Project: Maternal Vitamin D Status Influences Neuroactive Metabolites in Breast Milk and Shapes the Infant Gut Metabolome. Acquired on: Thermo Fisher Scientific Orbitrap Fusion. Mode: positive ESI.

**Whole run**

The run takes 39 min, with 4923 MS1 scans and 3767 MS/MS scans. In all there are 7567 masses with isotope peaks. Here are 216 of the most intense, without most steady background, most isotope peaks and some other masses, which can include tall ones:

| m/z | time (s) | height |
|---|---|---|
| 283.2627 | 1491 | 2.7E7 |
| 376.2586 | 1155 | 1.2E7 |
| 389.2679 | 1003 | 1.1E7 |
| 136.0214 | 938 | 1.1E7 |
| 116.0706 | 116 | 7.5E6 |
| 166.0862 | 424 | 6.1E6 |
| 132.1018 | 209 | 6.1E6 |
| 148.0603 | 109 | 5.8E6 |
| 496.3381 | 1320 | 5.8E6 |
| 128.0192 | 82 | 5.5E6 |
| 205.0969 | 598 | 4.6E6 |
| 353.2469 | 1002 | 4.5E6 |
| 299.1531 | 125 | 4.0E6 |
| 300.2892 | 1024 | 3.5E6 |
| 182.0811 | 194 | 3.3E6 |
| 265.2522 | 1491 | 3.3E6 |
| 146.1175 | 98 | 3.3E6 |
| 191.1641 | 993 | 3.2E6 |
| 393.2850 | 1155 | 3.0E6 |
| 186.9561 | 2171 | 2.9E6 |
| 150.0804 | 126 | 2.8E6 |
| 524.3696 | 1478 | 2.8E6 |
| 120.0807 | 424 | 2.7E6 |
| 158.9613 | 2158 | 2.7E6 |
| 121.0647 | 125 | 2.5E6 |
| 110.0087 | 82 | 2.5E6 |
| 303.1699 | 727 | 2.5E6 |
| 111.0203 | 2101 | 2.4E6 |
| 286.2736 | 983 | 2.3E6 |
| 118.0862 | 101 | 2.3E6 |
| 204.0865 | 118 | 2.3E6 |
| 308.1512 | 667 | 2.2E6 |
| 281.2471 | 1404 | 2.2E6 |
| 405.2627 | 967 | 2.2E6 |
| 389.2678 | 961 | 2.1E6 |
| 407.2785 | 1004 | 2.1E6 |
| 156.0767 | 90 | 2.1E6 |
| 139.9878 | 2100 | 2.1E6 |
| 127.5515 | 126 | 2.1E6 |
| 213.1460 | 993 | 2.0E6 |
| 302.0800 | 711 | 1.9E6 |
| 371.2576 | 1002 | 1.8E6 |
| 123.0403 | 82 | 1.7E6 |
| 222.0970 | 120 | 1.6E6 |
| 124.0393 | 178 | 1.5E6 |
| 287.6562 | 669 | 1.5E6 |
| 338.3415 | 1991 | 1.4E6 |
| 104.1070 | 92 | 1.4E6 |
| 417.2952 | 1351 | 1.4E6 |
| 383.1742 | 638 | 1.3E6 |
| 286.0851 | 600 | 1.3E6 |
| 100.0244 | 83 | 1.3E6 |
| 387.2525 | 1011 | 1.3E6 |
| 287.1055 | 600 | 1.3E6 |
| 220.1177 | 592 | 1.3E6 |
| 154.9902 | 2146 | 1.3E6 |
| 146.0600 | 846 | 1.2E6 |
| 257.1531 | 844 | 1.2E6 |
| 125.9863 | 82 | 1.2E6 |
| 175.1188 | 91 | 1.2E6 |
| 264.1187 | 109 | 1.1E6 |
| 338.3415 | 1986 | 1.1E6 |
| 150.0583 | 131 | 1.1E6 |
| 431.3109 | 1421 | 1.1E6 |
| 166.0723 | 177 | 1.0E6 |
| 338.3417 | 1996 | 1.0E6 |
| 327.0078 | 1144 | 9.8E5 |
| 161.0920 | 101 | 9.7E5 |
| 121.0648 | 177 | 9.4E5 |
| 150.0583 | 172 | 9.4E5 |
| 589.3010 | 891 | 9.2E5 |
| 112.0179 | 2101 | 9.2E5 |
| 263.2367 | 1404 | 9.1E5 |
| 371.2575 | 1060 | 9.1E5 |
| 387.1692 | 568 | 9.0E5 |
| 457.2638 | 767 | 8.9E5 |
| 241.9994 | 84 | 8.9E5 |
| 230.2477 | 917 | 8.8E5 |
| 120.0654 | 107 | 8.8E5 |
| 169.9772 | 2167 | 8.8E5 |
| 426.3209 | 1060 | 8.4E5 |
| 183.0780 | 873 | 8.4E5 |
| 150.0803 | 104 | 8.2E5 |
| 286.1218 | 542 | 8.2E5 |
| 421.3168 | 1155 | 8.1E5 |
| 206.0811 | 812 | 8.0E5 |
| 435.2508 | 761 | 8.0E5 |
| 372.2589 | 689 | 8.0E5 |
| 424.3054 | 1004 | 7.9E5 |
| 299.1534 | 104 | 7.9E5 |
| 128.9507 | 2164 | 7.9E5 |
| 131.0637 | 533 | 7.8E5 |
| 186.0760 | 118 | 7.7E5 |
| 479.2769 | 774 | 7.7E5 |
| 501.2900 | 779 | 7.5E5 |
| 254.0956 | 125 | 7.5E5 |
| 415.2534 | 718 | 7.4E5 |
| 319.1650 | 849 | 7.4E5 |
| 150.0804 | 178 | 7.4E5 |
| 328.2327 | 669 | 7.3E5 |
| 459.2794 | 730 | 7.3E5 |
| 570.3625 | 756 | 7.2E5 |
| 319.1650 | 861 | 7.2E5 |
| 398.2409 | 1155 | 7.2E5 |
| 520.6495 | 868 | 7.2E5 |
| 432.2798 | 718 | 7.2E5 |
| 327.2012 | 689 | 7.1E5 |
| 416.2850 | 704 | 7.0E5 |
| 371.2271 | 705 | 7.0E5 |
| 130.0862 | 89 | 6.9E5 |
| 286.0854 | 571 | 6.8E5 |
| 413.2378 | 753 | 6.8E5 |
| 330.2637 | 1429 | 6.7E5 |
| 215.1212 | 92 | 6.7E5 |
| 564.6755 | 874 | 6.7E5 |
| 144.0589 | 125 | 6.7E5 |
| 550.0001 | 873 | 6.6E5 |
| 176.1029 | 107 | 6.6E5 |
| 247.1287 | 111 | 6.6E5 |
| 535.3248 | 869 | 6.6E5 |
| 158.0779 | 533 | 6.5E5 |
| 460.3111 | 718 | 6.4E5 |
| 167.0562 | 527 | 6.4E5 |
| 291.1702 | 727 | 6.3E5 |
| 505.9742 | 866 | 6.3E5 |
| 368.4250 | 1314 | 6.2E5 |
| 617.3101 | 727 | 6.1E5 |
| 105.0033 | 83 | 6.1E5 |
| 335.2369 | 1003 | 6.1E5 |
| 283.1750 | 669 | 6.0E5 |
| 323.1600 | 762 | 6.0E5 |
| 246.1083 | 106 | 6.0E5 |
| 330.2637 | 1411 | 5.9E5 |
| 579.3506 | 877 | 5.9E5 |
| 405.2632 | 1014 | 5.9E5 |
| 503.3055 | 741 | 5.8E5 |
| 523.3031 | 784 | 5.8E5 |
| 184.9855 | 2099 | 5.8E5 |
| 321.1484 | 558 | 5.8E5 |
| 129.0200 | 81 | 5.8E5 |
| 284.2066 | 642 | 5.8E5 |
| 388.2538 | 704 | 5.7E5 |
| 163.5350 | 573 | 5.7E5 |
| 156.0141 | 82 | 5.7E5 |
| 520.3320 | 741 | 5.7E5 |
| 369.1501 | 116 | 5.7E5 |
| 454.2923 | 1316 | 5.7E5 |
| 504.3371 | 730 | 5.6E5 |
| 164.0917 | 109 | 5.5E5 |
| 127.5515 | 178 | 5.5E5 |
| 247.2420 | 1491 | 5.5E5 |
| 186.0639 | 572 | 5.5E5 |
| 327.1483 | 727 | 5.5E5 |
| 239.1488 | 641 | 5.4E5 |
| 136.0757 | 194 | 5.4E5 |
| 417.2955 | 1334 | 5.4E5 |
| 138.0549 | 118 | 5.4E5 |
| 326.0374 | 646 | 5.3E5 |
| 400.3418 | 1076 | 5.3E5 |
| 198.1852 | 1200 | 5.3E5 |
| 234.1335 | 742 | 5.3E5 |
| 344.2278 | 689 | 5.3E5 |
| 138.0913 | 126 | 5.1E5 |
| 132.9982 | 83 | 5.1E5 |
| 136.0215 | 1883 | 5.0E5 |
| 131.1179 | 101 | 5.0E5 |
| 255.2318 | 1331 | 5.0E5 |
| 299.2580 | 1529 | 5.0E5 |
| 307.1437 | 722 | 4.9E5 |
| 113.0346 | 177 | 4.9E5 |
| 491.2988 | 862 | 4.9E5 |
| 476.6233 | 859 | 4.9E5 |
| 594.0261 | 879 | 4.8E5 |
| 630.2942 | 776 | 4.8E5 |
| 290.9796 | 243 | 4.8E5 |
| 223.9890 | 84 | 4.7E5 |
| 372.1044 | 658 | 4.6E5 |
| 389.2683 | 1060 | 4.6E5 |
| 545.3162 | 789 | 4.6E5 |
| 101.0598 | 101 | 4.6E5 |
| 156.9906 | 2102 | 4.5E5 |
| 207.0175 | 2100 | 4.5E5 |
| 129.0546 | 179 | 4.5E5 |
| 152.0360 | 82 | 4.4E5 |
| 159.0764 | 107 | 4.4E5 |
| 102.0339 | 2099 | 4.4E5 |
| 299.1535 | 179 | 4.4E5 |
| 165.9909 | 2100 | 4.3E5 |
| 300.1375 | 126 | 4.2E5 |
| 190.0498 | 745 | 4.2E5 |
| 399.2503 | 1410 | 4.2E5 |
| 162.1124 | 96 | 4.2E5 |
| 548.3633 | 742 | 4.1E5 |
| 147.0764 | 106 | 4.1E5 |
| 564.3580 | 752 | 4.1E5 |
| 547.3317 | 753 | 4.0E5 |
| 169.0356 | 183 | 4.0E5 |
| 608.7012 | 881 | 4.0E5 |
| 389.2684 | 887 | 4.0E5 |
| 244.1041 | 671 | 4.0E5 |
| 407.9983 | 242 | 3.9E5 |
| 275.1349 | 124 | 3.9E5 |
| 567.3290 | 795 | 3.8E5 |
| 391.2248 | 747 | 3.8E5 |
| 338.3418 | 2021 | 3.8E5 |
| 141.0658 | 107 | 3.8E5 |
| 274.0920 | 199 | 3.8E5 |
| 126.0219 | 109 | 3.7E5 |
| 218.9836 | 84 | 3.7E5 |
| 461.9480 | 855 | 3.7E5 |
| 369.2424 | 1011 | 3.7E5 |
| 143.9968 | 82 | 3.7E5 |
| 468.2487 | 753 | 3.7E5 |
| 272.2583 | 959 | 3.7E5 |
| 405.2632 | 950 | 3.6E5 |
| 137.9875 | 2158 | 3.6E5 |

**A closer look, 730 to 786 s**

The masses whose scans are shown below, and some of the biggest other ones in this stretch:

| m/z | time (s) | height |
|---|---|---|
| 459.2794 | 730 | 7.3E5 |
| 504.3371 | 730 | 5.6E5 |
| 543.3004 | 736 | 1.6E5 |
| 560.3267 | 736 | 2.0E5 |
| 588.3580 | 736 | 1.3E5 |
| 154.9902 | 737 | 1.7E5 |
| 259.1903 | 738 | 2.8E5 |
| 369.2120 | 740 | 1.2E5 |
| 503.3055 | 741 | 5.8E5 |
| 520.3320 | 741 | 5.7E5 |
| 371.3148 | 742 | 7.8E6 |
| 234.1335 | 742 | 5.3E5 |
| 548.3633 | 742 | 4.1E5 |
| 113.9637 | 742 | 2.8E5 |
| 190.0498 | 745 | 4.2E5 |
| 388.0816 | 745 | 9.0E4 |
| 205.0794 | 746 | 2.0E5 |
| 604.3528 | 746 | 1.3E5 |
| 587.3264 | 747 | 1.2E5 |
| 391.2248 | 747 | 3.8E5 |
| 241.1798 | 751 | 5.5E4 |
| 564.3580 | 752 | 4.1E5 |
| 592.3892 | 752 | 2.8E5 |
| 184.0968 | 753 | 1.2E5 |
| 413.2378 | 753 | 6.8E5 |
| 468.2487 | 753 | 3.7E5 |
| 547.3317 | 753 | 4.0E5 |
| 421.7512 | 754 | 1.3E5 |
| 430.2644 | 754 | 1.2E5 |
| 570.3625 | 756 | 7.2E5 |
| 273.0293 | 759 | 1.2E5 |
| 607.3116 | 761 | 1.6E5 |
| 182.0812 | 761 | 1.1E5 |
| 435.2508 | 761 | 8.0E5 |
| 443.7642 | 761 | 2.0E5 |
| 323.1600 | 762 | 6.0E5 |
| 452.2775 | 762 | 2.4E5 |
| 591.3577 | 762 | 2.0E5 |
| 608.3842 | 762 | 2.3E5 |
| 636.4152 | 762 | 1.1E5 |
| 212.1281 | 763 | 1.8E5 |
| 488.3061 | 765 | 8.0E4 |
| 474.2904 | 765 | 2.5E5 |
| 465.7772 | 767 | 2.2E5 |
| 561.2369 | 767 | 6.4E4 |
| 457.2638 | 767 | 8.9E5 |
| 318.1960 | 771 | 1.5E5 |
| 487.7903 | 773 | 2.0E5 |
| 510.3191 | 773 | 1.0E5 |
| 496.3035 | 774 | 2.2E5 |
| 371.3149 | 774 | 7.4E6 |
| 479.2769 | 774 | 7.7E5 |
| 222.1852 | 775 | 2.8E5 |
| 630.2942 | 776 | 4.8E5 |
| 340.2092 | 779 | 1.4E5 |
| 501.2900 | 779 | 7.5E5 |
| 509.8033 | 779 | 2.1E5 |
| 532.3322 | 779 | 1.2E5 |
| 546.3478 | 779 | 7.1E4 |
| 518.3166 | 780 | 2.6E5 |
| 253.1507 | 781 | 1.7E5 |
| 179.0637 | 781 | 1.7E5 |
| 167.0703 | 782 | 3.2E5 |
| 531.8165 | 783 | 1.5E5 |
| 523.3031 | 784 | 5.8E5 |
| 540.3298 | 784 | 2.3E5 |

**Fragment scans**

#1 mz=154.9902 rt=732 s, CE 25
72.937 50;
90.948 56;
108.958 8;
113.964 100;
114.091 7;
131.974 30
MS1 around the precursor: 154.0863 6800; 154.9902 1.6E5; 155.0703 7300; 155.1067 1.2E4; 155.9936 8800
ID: Reads as inorganic or metal-containing ion.

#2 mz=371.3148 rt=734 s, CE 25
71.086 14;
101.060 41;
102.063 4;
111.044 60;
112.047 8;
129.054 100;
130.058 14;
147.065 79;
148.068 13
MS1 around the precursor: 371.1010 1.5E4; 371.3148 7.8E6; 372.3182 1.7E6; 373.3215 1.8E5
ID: C22H42O4, seen as [M+H]+. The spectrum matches Di(2-ethylhexyl) adipate, C(CCC(=O)OCC(CC)CCCC)CC(=O)OCC(CC)CCCC (MSI level 2).
Peak assignments:
- 71.086 C5H11+
- 101.060 C5H9O2+
- 111.044 C6H7O2+
- 129.054 C6H9O3+
- 147.065 C6H11O4+

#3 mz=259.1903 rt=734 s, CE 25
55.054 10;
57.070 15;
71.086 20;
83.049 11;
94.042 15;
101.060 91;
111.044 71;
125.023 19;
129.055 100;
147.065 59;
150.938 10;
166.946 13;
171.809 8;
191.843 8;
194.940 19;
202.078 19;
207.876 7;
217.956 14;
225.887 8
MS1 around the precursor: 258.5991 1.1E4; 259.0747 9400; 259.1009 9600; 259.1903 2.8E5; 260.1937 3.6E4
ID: [M+H]+ of C14H26O4; probably Mono(2-ethylhexyl) adipate, CCCCC(CC)COC(=O)CCCCC(=O)O or a near isomer.
Peak assignments:
- 55.054 C4H7+
- 57.070 C4H9+
- 71.086 C5H11+
- 83.049 C5H7O+
- 94.042 C6H6O+•
- 101.060 C5H9O2+
- 111.044 C6H7O2+
- 129.055 C6H9O3+
- 147.065 C6H11O4+
Ranked candidates for C14H26O4 [M+H]+:
- 0.20 Mono(2-ethylhexyl) adipate, CCCCC(CC)COC(=O)CCCCC(=O)O
- 0.04 Diisobutyl adipate, CC(C)COC(=O)CCCCC(=O)OCC(C)C
- 0.76 not listed

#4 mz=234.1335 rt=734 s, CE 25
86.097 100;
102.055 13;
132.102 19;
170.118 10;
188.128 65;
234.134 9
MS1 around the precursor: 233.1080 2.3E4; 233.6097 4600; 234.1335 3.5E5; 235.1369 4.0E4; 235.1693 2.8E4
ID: Ion C10H20NO5+, likely [M+H]+ of C10H19NO5; structure open.
Peak assignments:
- 86.097 C5H12N+
- 102.055 C4H8NO2+
- 132.102 C6H14NO2+
- 170.118 C9H16NO2+ (CH2O2 + H2O lost)
- 188.128 C9H18NO3+ (CH2O2 lost)
- 234.134 precursor
Ranked candidates for C10H19NO5 [M+H]+:
- 0.15 CCC(C)C(NC(=O)C(O)C(C)O)C(=O)O (in silico)
- 0.85 not listed

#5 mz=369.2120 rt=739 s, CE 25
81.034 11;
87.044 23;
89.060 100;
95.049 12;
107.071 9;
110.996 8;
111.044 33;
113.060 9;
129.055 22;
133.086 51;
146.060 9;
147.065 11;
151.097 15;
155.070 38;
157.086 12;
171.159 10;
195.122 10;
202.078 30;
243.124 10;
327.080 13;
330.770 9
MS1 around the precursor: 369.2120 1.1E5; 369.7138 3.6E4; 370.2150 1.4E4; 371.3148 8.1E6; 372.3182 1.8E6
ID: Formula candidates: C16H33O9+, score 0.67. If right, neutral C16H32O9, [M+H]+. Assuming C16H33O9+: assigned product ions: 157.086 C8H13O3+, 155.070 C8H11O3+, 151.097 C6H15O4+, 147.065 C6H11O4+, 133.086 C6H13O3+, 129.055 C6H9O3+, 113.060 C6H9O2+, 111.044 C6H7O2+, 107.071 C4H11O3+, 95.049 C6H7O+, 89.060 C4H9O2+, 87.044 C4H7O2+, 81.034 C5H5O+.

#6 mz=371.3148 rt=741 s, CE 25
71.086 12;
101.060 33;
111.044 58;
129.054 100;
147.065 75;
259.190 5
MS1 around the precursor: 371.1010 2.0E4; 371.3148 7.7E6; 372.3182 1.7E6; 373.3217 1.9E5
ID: Di(2-ethylhexyl) adipate, C22H42O4, [M+H]+, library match (level 2). SMILES CCCCC(CC)COC(=O)CCCCC(=O)OCC(CC)CCCC.
Peak assignments:
- 71.086 C5H11+
- 101.060 C5H9O2+
- 111.044 C6H7O2+
- 129.054 C6H9O3+
- 147.065 C6H11O4+
- 259.190 C14H27O4+

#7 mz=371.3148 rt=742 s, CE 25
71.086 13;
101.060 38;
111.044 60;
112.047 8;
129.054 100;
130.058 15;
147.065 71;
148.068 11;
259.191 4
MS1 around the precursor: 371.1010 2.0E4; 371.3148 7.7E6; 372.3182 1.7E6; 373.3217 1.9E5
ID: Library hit: Di(2-ethylhexyl) adipate; C22H42O4; [M+H]+; CCCCC(CC)COC(=O)CCCCC(=O)OCC(CC)CCCC.
Peak assignments:
- 71.086 C5H11+
- 101.060 C5H9O2+
- 111.044 C6H7O2+
- 129.054 C6H9O3+
- 147.065 C6H11O4+
- 259.191 C14H27O4+

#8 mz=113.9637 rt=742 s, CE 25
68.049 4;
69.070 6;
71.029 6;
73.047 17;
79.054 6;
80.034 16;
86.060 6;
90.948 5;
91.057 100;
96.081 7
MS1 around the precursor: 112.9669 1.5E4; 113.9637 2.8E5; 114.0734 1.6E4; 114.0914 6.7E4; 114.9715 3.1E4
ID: No annotation.

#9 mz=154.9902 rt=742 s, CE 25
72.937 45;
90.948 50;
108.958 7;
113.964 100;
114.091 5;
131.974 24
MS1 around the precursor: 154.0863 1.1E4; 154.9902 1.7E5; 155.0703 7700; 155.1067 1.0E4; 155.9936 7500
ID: Reads as inorganic or metal-containing ion.

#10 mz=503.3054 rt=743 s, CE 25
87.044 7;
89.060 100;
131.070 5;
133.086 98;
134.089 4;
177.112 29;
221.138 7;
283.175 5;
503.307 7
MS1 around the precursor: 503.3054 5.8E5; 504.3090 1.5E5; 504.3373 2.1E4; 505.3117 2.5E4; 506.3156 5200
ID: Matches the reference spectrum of undecaethylene glycol. Formula C22H46O12, ion [M+H]+, structure OCCOCCOCCOCCOCCOCCOCCOCCOCCOCCOCCO.
Peak assignments:
- 87.044 C4H7O2+
- 89.060 C4H9O2+
- 131.070 C6H11O3+
- 133.086 C6H13O3+
- 177.112 C8H17O4+
- 221.138 C10H21O5+
- 283.175 C12H27O7+
- 503.307 precursor

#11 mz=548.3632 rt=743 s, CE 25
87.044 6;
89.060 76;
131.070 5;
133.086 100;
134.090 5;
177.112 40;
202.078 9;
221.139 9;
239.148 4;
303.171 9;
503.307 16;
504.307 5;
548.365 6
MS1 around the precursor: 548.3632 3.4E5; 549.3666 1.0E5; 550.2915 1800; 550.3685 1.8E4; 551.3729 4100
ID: Ion C24H54NO12+, likely [M+NH4]+ of C24H50O12; structure open.
Peak assignments:
- 87.044 C4H7O2+
- 89.060 C4H9O2+
- 131.070 C6H11O3+
- 133.086 C6H13O3+
- 177.112 C8H17O4+
- 221.139 C10H21O5+
- 239.148 C10H23O6+
- 503.307 C22H47O12+ (C2H7N lost)
- 548.365 precursor
Ranked candidates for C24H50O12 [M+NH4]+:
- 0.13 CCOCCOCCOCCOCCOCCOCCOCCOCCOCCOCCOCCO (in silico)
- 0.87 not listed

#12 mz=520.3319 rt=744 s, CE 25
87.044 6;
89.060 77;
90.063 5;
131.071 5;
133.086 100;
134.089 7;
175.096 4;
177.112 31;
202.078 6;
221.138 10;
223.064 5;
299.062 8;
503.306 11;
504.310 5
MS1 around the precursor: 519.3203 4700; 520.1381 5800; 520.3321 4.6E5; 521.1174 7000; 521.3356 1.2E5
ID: Elutes with scan 10, and together they fit one molecule, C22H46O12, as [M+H]+ there and [M+NH4]+ here. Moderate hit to undecaethylene glycol, OCCOCCOCCOCCOCCOCCOCCOCCOCCOCCOCCO; C22H46O12 as [M+NH4]+. The formula is firmer than the structure.
Peak assignments:
- 87.044 C4H7O2+
- 89.060 C4H9O2+
- 131.071 C6H11O3+
- 133.086 C6H13O3+
- 175.096 C8H15O4+
- 177.112 C8H17O4+
- 221.138 C10H21O5+
- 503.306 C22H47O12+ (NH3 lost)

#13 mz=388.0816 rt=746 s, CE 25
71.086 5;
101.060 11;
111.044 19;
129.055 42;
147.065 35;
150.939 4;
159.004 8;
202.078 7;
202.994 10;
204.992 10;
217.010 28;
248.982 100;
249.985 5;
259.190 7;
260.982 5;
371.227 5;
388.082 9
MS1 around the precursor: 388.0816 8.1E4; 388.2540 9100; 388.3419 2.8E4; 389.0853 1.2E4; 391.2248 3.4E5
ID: Small ions: 147.065 C6H11O4+, 129.055 C6H9O3+, 111.044 C6H7O2+, 101.060 C5H9O2+, 71.086 C5H11+. Formula candidates: C12H23NO9PS+, score 0.19.

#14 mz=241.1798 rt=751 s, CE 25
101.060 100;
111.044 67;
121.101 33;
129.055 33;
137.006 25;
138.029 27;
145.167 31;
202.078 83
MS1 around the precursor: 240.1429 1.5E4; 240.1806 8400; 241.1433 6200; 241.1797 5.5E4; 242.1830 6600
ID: Ion formula C14H25O3+; adduct and structure open.
Peak assignments:
- 101.060 C5H9O2+
- 111.044 C6H7O2+
- 121.101 C9H13+
- 129.055 C6H9O3+

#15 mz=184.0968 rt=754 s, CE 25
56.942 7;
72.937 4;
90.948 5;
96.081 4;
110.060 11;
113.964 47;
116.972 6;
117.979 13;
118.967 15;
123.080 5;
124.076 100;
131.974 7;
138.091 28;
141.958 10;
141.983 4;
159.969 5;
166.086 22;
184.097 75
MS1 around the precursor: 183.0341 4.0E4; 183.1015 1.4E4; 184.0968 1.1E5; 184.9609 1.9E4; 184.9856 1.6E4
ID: Best ion formula, uncertain: C9H14NO3+. This spectrum alone may not be enough to confirm it.
Peak assignments:
- 96.081 C6H10N+ (C3H4O3 lost)
- 110.060 C6H8NO+ (C3H6O2 lost)
- 123.080 C8H11O+ (CH3NO2 lost)
- 124.076 C7H10NO+ (C2H4O2 lost)
- 138.091 C8H12NO+ (CH2O2 lost)
- 166.086 C9H12NO2+ (H2O lost)
- 184.097 precursor

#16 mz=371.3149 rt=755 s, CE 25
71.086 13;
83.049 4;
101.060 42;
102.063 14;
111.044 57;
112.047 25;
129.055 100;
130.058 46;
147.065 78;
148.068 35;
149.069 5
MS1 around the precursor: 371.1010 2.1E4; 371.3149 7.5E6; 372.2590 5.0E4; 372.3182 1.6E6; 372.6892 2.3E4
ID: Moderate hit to Di(2-ethylhexyl) adipate, CCCCC(CC)COC(=O)CCCCC(=O)OCC(CC)CCCC; C22H42O4 as [M+H]+. The formula is firmer than the structure.
Peak assignments:
- 71.086 C5H11+
- 83.049 C5H7O+
- 101.060 C5H9O2+
- 111.044 C6H7O2+
- 129.055 C6H9O3+
- 147.065 C6H11O4+

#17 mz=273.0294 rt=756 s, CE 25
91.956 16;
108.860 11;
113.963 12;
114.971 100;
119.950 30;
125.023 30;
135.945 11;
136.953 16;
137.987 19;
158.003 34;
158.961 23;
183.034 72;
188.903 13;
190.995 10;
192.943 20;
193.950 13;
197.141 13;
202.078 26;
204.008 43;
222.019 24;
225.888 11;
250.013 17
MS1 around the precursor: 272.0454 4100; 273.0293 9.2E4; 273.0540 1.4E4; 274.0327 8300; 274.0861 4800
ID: Likely iron adduct ion: FeC9H15NO5+.

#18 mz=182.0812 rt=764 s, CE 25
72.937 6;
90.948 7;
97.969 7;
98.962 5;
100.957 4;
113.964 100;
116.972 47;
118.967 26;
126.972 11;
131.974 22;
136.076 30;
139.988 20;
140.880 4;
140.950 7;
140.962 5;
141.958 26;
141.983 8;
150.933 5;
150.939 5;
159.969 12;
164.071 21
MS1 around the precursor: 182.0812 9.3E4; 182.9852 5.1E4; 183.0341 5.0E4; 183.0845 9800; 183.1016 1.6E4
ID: Best ion formula, uncertain: C9H12NO3+. This scan alone may not settle the call. Some main peaks are unassigned, so the spectrum may be mixed.

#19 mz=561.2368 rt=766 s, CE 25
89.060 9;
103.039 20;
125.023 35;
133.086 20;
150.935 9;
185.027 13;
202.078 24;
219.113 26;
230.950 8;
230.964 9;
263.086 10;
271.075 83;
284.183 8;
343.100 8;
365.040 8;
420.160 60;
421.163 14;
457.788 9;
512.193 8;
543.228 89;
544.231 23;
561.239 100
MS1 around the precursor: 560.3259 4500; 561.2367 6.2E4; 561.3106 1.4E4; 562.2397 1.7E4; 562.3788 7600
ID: Small ions: 133.086 C6H13O3+, 125.023 C6H5O3+, 103.039 C4H7O3+, 89.060 C4H9O2+.

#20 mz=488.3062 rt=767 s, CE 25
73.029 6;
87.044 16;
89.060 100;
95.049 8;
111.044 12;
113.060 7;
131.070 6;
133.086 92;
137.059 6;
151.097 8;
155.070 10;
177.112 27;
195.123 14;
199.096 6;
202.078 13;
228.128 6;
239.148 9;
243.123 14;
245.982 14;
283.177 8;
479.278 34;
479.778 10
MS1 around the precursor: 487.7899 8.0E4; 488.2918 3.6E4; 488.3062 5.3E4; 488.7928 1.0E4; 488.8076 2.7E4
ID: Best ion formula, uncertain: C21H46NO11+. The spectrum may be mixed.
Peak assignments:
- 73.029 C3H5O2+
- 87.044 C4H7O2+
- 89.060 C4H9O2+
- 95.049 C6H7O+
- 111.044 C6H7O2+
- 113.060 C6H9O2+
- 131.070 C6H11O3+
- 133.086 C6H13O3+
- 137.059 C8H9O2+
- 151.097 C6H15O4+
- 155.070 C8H11O3+
- 177.112 C8H17O4+
- 195.123 C8H19O5+
- 199.096 C10H15O4+
- 239.148 C10H23O6+
- 243.123 C12H19O5+

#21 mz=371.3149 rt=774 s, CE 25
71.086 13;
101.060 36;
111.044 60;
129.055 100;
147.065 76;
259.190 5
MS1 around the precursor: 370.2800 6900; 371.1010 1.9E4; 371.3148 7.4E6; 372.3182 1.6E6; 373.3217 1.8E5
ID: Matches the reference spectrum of Di(2-ethylhexyl) adipate. Formula C22H42O4, ion [M+H]+, structure CCCCC(CC)COC(=O)CCCCC(=O)OCC(CC)CCCC.
Peak assignments:
- 71.086 C5H11+
- 101.060 C5H9O2+
- 111.044 C6H7O2+
- 129.055 C6H9O3+
- 147.065 C6H11O4+
- 259.190 C14H27O4+

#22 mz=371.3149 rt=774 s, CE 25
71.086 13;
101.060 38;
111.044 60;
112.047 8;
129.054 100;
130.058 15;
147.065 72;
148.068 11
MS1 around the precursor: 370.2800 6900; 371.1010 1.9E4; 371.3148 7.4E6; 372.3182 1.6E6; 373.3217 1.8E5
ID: Putatively Di(2-ethylhexyl) adipate (C22H42O4, [M+H]+): C(CC)CC(CC)COC(=O)CCCCC(=O)OCC(CC)CCCC.
Peak assignments:
- 71.086 C5H11+
- 101.060 C5H9O2+
- 111.044 C6H7O2+
- 129.054 C6H9O3+
- 147.065 C6H11O4+

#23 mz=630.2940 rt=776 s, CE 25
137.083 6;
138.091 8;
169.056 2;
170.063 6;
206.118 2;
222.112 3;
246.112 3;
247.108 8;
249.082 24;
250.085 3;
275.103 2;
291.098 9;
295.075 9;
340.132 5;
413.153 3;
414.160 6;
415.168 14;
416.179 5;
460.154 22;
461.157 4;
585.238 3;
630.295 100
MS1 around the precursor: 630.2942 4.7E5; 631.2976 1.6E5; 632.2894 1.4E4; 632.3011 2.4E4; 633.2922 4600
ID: Mass differences fit C2H7N to 585.238. Small ions: 138.091 C8H12NO+. Formula candidates: C37H42F2N3O2S+, score 0.41.

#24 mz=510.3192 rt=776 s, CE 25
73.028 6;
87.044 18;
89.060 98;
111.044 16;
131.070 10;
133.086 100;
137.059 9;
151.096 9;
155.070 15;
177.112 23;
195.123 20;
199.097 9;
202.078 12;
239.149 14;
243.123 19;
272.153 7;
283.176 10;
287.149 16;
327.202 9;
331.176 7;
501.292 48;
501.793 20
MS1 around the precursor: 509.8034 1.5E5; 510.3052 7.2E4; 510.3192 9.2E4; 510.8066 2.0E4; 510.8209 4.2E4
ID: Small ions: 155.070 C8H11O3+, 151.096 C6H15O4+, 133.086 C6H13O3+, 131.070 C6H11O3+, 111.044 C6H7O2+, 89.060 C4H9O2+, 87.044 C4H7O2+, 73.028 C3H5O2+. The spectrum may be mixed.

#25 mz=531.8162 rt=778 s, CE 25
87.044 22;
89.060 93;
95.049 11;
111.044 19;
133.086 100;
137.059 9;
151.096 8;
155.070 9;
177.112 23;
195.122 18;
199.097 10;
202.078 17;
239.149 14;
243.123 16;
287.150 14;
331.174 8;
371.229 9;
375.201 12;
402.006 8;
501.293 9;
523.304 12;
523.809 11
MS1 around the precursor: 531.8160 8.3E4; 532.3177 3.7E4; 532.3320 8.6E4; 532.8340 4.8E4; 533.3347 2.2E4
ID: Small ions: 155.070 C8H11O3+, 133.086 C6H13O3+, 111.044 C6H7O2+, 95.049 C6H7O+, 89.060 C4H9O2+, 87.044 C4H7O2+. The spectrum may be mixed.

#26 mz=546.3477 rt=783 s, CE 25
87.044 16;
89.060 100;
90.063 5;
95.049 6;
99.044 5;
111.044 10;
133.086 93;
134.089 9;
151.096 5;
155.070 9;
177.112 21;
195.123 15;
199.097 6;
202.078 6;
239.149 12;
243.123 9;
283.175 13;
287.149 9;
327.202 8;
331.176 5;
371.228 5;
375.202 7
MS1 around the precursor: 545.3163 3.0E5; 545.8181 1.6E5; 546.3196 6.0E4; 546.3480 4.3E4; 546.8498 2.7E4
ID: Best ion formula, uncertain: C24H52NO12+. The spectrum may be mixed.
Peak assignments:
- 87.044 C4H7O2+
- 89.060 C4H9O2+
- 95.049 C6H7O+
- 99.044 C5H7O2+
- 111.044 C6H7O2+
- 133.086 C6H13O3+
- 151.096 C6H15O4+
- 155.070 C8H11O3+
- 177.112 C8H17O4+
- 195.123 C8H19O5+
- 199.097 C10H15O4+
- 239.149 C10H23O6+
- 243.123 C12H19O5+
- 283.175 C12H27O7+
- 287.149 C14H23O6+
- 327.202 C14H31O8+
- 371.228 C16H35O9+

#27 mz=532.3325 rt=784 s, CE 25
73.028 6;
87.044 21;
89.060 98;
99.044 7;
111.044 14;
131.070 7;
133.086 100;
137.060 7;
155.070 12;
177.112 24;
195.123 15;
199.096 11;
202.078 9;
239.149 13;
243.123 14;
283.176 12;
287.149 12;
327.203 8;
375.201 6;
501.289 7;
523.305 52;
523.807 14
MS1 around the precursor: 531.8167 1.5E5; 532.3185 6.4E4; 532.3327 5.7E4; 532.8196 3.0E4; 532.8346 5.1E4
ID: Best ion formula, uncertain: C23H50NO12+. The spectrum may be mixed.
Peak assignments:
- 73.028 C3H5O2+
- 87.044 C4H7O2+
- 89.060 C4H9O2+
- 99.044 C5H7O2+
- 111.044 C6H7O2+
- 131.070 C6H11O3+
- 133.086 C6H13O3+
- 137.060 C8H9O2+
- 155.070 C8H11O3+
- 177.112 C8H17O4+
- 195.123 C8H19O5+
- 199.096 C10H15O4+
- 239.149 C10H23O6+
- 243.123 C12H19O5+
- 283.176 C12H27O7+
- 287.149 C14H23O6+
- 501.289 C22H45O12+ (CH5N lost)

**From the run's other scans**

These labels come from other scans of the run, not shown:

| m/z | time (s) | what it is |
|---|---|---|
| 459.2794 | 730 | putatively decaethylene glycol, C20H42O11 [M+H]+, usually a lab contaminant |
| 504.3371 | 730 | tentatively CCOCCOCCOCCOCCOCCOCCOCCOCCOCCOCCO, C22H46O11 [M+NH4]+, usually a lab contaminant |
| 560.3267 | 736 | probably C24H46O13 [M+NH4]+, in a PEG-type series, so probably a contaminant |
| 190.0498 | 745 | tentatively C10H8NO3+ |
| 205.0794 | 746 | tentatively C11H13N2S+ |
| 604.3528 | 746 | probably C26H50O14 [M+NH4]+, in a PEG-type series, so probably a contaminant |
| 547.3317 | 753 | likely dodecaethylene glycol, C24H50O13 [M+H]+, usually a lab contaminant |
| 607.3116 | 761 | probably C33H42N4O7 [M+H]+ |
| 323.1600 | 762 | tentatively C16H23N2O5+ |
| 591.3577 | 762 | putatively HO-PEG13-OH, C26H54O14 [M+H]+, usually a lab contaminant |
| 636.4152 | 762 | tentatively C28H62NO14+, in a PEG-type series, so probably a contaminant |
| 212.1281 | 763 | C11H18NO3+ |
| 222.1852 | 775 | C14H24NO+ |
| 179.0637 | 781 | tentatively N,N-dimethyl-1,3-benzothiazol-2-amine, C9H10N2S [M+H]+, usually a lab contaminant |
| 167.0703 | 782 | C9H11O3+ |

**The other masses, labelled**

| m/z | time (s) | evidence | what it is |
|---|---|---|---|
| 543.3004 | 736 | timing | probably [M+H]+ of the molecule that gives 560.3267 (C24H46O13), in a PEG-type series, so probably a contaminant |
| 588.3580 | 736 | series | likely an ethoxylated polymer, one of a series with steps of C2H4O |
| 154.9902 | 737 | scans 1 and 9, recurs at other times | probably an inorganic or metal-containing ion (perhaps background, or a peak's tail) |
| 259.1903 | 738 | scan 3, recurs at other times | likely Mono(2-ethylhexyl) adipate or an isomer, C14H26O4 [M+H]+, usually a lab contaminant (perhaps background, or a peak's tail) |
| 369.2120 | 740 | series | likely an ethoxylated polymer, one of a series with steps of C2H4O |
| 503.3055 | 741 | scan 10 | putatively undecaethylene glycol, C22H46O12 [M+H]+, usually a lab contaminant |
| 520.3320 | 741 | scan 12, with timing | probably [M+NH4]+ of the molecule that gives 503.3055 (putatively undecaethylene glycol), usually a lab contaminant |
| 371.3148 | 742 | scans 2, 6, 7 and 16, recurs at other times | putatively Di(2-ethylhexyl) adipate, C22H42O4 [M+H]+, usually a lab contaminant (perhaps background, or a peak's tail) |
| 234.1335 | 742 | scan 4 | probably C10H19NO5 [M+H]+ |
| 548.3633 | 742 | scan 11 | probably C24H50O12 [M+NH4]+, in a PEG-type series, so probably a contaminant |
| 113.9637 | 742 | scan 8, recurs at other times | unassigned (perhaps background, or a peak's tail) |
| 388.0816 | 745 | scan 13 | unassigned |
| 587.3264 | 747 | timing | probably [M+H]+ of the molecule that gives 604.3528 (C26H50O14), in a PEG-type series, so probably a contaminant |
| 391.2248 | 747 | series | likely an ethoxylated polymer, one of a series with steps of C2H4O |
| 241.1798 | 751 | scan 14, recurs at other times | C14H25O3+ (perhaps background, or a peak's tail) |
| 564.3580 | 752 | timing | probably [M+NH4]+ of the molecule that gives 547.3317 (likely dodecaethylene glycol), usually a lab contaminant |
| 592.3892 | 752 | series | likely an ethoxylated polymer, one of a series with steps of C2H4O |
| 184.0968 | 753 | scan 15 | tentatively C9H14NO3+ |
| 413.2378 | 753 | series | likely an ethoxylated polymer, one of a series with steps of C2H4O |
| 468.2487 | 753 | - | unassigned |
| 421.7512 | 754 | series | likely an ethoxylated polymer, one of a series with steps of C2H4O |
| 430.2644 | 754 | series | likely an ethoxylated polymer, one of a series with steps of C2H4O |
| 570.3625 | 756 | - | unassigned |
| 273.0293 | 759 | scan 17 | probably an iron adduct ion |
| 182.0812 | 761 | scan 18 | tentatively C9H12NO3+ (the spectrum may be mixed) |
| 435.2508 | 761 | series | likely an ethoxylated polymer, one of a series with steps of C2H4O |
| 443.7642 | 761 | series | likely an ethoxylated polymer, one of a series with steps of C2H4O |
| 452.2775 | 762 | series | likely an ethoxylated polymer, one of a series with steps of C2H4O |
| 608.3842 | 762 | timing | probably [M+NH4]+ of the molecule that gives 591.3577 (putatively HO-PEG13-OH), usually a lab contaminant |
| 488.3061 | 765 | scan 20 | tentatively C21H46NO11+ (the spectrum may be mixed), in a PEG-type series, so probably a contaminant |
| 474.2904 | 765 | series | likely an ethoxylated polymer, one of a series with steps of C2H4O |
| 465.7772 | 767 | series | likely an ethoxylated polymer, one of a series with steps of C2H4O |
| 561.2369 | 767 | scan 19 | unassigned |
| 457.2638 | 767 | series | likely an ethoxylated polymer, one of a series with steps of C2H4O |
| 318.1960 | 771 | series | likely an ethoxylated polymer, one of a series with steps of C2H4O |
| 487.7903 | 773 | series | likely an ethoxylated polymer, one of a series with steps of C2H4O |
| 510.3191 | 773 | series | likely an ethoxylated polymer, one of a series with steps of C2H4O |
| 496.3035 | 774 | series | likely an ethoxylated polymer, one of a series with steps of C2H4O |
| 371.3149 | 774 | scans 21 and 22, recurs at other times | putatively Di(2-ethylhexyl) adipate, C22H42O4 [M+H]+, usually a lab contaminant (perhaps background, or a peak's tail) |
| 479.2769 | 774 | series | likely an ethoxylated polymer, one of a series with steps of C2H4O |
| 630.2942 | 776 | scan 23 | unassigned |
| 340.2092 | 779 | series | likely an ethoxylated polymer, one of a series with steps of C2H4O |
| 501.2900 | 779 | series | likely an ethoxylated polymer, one of a series with steps of C2H4O |
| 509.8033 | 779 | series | likely an ethoxylated polymer, one of a series with steps of C2H4O |
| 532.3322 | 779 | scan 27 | tentatively C23H50NO12+ (the spectrum may be mixed), in a PEG-type series, so probably a contaminant |
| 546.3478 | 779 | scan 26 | tentatively C24H52NO12+ (the spectrum may be mixed) |
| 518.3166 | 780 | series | likely an ethoxylated polymer, one of a series with steps of C2H4O |
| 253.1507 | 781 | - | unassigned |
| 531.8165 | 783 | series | likely an ethoxylated polymer, one of a series with steps of C2H4O |
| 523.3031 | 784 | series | likely an ethoxylated polymer, one of a series with steps of C2H4O |
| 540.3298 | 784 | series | likely an ethoxylated polymer, one of a series with steps of C2H4O |

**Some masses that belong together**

- At 736 s, 2 masses probably come from one molecule, C24H46O13, in a PEG-type series, so probably a contaminant: 560.3267 [M+NH4]+ and 543.3004 [M+H]+.
- At 741 s, 2 masses probably come from one molecule, putatively undecaethylene glycol (C22H46O12), usually a lab contaminant: 503.3055 [M+H]+ and 520.3320 [M+NH4]+.
- At 746 s, 2 masses probably come from one molecule, C26H50O14, in a PEG-type series, so probably a contaminant: 604.3528 [M+NH4]+ and 587.3264 [M+H]+.
- At 753 s, 2 masses probably come from one molecule, likely dodecaethylene glycol (C24H50O13), usually a lab contaminant: 547.3317 [M+H]+ and 564.3580 [M+NH4]+.
- At 762 s, 2 masses probably come from one molecule, putatively HO-PEG13-OH (C26H54O14), usually a lab contaminant: 591.3577 [M+H]+ and 608.3842 [M+NH4]+.